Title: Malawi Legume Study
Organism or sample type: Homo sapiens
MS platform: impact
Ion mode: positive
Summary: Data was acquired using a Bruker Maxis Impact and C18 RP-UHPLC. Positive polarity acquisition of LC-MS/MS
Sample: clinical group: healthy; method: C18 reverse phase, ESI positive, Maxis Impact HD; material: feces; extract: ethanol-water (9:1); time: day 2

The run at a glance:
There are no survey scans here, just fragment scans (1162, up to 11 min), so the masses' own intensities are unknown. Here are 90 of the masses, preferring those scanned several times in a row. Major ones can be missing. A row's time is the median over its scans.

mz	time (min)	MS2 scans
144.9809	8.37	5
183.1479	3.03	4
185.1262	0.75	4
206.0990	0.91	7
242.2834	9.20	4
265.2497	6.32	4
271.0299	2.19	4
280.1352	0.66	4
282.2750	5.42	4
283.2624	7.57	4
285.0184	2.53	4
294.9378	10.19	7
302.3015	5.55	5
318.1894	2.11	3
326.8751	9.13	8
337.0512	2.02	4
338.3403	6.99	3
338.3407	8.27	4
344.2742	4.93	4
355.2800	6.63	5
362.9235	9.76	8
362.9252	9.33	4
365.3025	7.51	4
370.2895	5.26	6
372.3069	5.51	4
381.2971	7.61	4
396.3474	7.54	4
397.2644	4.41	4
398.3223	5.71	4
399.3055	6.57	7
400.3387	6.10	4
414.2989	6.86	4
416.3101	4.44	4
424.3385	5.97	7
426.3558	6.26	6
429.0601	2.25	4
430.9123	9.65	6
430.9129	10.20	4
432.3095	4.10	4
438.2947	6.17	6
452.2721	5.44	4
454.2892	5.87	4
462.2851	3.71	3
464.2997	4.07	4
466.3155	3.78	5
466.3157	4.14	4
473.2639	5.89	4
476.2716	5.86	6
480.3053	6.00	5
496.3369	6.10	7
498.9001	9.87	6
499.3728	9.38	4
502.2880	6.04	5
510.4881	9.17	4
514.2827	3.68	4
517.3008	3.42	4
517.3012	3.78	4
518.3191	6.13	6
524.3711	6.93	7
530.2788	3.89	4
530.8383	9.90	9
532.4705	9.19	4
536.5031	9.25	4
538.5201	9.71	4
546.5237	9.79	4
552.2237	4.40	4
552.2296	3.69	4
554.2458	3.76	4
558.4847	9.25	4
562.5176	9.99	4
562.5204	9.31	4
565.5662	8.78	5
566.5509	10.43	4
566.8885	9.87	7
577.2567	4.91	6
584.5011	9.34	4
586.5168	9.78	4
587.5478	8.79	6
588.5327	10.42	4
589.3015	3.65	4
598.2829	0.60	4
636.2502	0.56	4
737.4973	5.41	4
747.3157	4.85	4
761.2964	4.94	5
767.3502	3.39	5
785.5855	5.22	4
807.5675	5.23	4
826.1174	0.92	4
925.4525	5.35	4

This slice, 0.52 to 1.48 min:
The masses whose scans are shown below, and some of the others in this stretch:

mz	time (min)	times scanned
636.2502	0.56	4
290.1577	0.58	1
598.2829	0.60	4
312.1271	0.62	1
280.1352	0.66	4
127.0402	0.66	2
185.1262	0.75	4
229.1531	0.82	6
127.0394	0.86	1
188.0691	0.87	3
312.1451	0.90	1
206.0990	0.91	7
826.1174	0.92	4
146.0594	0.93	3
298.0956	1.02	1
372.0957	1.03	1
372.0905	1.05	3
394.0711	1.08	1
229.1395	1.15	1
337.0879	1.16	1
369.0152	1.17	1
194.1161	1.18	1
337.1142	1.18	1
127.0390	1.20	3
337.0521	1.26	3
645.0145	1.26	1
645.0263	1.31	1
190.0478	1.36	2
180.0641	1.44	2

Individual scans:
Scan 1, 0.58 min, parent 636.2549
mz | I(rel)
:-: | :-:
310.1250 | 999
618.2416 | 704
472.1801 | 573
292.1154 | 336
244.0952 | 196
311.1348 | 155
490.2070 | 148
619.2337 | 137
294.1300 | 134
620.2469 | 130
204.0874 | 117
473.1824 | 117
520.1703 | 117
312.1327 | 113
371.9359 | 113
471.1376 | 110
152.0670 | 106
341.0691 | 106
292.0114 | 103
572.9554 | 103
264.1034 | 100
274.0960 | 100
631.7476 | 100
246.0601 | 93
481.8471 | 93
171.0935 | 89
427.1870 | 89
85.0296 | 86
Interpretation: Tentative composition C27H42NO16+. A better scan would help confirm this.
Peak formulas, by exact mass:
  618.2416 C27H40NO15+
  520.1703 C21H30NO14+
  490.2070 C25H32NO9+
  472.1801 C21H30NO11+
  311.1348 C12H23O9+
  310.1250 C22H16NO+
  294.1300 C22H16N+
  264.1034 C17H14NO2+
  246.0601 C9H12NO7+
  244.0952 C14H14NO3+
  204.0874 C8H14NO5+
  85.0296 C4H5O2+

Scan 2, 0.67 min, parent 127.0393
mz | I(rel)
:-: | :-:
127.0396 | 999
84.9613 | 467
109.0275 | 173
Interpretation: Tentative composition C6H7O3+.

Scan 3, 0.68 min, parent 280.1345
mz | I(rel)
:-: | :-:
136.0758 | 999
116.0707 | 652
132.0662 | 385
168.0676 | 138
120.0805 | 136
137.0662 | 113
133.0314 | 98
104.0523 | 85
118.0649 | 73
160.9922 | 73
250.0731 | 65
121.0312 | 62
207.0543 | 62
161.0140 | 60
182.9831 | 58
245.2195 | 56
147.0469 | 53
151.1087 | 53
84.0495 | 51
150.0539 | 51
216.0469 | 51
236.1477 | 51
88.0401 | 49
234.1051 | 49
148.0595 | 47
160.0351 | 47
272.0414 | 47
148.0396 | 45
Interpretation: By mass alone: 132.0662 C5H10NO3+, 120.0805 C8H10N+, 118.0649 C8H8N+, 116.0707 C5H10NO2+. No confident formula. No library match.

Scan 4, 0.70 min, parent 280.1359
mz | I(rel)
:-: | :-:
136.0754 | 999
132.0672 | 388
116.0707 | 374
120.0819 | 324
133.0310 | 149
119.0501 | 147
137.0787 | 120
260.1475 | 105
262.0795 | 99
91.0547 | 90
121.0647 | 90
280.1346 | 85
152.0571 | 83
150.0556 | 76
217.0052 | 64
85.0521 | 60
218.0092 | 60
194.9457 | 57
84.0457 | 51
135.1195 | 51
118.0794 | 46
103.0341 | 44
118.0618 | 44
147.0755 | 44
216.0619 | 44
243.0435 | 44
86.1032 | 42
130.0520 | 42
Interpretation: By mass alone: 120.0819 C8H10N+, 116.0707 C5H10NO2+, 91.0547 C7H7+, 84.0457 C4H6NO+. No confident formula. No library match.

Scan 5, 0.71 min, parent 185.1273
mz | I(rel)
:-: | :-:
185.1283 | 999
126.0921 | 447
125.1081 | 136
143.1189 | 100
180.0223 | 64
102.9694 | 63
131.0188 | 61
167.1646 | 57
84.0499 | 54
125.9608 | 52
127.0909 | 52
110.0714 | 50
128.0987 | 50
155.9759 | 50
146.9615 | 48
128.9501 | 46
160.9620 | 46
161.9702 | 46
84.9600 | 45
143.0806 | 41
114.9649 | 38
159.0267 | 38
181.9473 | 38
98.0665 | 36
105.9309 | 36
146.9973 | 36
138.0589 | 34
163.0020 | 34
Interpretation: [M+H]+ of C9H16N2O2, probably N-[3-(2-oxopyrrolidin-1-yl)propyl]acetamide, CC(=O)NCCCN1CCCC1=O. A better scan would help confirm this.
Candidates for C9H16N2O2 [M+H]+, with the chance of each:
  N-[3-(2-oxopyrrolidin-1-yl)propyl]acetamide, CC(=O)NCCCN1CCCC1=O 71%
  other 29%
Peak formulas, by exact mass:
  185.1283 precursor
  143.1189 C7H15N2O+
  143.0806 C6H11N2O2+
  126.0921 C7H12NO+ (piece *CCCN1CCCC1=O)
  125.1081 C7H13N2+

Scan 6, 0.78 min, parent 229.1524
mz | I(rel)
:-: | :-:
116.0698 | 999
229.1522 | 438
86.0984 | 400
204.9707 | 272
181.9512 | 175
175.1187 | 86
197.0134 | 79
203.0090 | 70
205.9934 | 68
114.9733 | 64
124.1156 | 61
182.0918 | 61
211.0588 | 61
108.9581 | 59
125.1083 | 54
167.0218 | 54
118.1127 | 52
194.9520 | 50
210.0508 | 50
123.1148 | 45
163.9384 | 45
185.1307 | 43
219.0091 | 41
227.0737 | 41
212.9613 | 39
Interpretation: By mass alone: 116.0698 C5H10NO2+. No confident formula. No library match.

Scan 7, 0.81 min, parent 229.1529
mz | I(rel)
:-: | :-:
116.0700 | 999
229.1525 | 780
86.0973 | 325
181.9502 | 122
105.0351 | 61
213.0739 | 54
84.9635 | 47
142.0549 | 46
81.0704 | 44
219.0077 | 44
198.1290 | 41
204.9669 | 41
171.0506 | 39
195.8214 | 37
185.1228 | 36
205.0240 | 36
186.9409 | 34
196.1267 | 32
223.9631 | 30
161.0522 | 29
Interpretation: By mass alone: 116.0700 C5H10NO2+, 86.0973 C5H12N+. No confident formula. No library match.

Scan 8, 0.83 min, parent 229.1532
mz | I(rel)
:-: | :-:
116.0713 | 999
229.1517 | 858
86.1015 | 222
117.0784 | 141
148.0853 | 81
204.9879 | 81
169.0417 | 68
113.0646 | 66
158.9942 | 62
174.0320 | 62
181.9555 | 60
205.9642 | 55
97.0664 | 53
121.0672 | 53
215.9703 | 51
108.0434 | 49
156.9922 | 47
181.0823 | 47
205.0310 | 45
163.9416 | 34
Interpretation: Formula candidates: C11H21N2O3+, score 0.09. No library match.

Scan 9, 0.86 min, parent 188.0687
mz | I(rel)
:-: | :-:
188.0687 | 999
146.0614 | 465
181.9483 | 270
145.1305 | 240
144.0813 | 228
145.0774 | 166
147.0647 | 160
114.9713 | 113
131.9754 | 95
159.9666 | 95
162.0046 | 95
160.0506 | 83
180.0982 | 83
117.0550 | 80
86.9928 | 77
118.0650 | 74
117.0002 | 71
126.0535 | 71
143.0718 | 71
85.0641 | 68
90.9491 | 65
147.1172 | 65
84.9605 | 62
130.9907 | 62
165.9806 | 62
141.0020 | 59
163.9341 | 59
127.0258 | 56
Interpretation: Tentative composition C9H11NNaO2+. A better scan would help confirm this.

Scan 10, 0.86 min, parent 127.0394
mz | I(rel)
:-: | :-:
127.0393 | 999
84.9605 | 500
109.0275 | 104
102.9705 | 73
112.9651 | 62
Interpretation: Tentative composition C6H7O3+.

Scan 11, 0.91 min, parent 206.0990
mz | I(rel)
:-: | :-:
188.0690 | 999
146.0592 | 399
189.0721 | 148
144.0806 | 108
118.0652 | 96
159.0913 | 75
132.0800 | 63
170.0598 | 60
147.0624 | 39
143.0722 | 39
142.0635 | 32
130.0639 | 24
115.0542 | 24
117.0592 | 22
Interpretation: By mass alone: 144.0806 C10H10N+, 118.0652 C8H8N+. No confident formula. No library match.

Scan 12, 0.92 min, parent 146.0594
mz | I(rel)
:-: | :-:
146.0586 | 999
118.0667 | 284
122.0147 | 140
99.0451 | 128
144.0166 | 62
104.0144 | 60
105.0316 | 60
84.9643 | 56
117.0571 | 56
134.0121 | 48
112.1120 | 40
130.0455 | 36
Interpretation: By mass alone: 99.0451 C5H7O2+. No confident formula. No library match.

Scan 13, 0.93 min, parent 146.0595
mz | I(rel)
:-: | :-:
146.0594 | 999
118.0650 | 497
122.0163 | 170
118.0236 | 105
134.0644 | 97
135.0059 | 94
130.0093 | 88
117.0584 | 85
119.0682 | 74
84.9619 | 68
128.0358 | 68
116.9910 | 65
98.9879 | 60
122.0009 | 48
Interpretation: Tentative composition C9H8NO+.

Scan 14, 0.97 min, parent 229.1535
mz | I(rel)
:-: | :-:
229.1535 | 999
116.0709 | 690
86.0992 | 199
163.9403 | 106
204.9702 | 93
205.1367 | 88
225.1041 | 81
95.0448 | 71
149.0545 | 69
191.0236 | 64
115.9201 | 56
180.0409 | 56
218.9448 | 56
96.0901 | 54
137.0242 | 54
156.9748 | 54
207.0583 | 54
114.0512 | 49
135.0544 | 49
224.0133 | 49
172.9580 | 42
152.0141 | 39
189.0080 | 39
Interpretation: Ion C11H21N2O3+, likely [M+H]+ of C11H20N2O3; structure open. Class: Carboxylic acids and derivatives. A better scan would help confirm this.
Candidates for C11H20N2O3 [M+H]+, with the chance of each:
  H-Ile-Pro-OH, CCC(C)C(N)C(=O)N1CCCC1C(=O)O 9%
  Leucylproline, CC(C)CC(N)C(=O)N1CCCC1C(=O)O 7%
  other 84%
Peak formulas, by exact mass:
  229.1535 precursor
  116.0709 C5H10NO2+

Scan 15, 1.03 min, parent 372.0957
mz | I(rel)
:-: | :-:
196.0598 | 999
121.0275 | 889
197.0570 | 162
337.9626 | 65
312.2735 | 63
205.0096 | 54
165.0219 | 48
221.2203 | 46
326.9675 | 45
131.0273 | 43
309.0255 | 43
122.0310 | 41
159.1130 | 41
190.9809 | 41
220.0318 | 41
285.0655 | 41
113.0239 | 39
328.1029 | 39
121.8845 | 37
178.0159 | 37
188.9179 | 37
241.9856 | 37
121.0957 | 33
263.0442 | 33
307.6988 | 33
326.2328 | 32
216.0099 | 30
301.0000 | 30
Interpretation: Ion C15H18NO10+, likely [M+H]+ of C15H17NO10; structure open.
Candidates for C15H17NO10 [M+H]+, with the chance of each:
  O=C(O)CNC(=O)c1ccccc1OC1OC(C(=O)O)C(O)C(O)C1O 20%
  O=C(O)CNC(=O)c1ccc(OC2OC(C(=O)O)C(O)C(O)C2O)cc1 (in silico) 7%
  salicyluric beta-glucuronide, O=C(CNC(=O)c1ccccc1O)OC1OC(C(=O)O)C(O)C(O)C1O 4%
  other 69%
Peak formulas, by exact mass:
  309.0255 C13H9O9+
  196.0598 C9H10NO4+
  190.9809 C5H3O8+
  121.0275 C7H5O2+

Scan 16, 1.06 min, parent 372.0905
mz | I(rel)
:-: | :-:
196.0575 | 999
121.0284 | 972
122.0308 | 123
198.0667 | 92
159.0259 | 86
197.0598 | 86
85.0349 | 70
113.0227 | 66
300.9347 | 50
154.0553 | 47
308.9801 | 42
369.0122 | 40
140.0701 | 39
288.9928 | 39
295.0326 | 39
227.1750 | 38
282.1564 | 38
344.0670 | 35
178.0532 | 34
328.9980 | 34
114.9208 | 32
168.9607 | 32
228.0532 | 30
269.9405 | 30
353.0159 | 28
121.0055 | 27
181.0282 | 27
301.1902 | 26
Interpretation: Ion formula C15H18NO10+; adduct and structure open. A better scan would help confirm this.
Peak formulas, by exact mass:
  121.0284 C7H5O2+
  113.0227 C5H5O3+

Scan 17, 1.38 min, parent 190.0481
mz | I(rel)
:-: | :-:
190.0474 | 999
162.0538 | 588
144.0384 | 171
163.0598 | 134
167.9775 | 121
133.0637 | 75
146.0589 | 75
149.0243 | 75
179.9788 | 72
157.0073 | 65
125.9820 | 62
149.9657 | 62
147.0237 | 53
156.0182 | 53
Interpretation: Precursor loses CO to 162.0538, CO2 to 146.0589. No confident formula. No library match.

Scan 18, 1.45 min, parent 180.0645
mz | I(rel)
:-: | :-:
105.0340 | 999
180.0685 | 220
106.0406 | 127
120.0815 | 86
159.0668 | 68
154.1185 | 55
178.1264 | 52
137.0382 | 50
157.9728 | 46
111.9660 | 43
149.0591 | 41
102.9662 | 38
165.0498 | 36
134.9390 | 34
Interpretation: Ion formula C9H10NO3+; adduct and structure open. Class: Benzene and substituted derivatives.
Peak formulas, by exact mass:
  105.0340 C7H5O+

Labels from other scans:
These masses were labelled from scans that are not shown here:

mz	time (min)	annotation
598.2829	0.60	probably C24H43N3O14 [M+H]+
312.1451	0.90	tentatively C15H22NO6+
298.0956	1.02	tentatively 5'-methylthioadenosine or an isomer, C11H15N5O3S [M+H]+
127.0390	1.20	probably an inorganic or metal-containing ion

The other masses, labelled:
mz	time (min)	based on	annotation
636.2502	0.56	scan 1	tentatively C27H42NO16+
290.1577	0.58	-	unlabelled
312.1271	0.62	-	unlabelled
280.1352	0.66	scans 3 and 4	unlabelled
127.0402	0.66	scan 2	tentatively C6H7O3+
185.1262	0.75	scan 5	likely N-[3-(2-oxopyrrolidin-1-yl)propyl]acetamide, C9H16N2O2 [M+H]+
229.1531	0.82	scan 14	probably C11H20N2O3 [M+H]+
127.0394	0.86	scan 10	tentatively C6H7O3+
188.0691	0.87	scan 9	tentatively C9H11NNaO2+
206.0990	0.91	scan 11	unlabelled
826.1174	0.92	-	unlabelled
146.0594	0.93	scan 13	tentatively C9H8NO+
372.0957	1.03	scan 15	probably C15H17NO10 [M+H]+
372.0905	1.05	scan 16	probably C15H18NO10+
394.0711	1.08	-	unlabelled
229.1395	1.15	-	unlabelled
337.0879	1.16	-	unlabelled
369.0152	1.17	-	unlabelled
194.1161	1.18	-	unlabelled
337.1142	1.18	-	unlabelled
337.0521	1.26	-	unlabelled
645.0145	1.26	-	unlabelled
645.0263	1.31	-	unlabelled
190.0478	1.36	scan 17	unlabelled
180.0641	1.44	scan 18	C9H10NO3+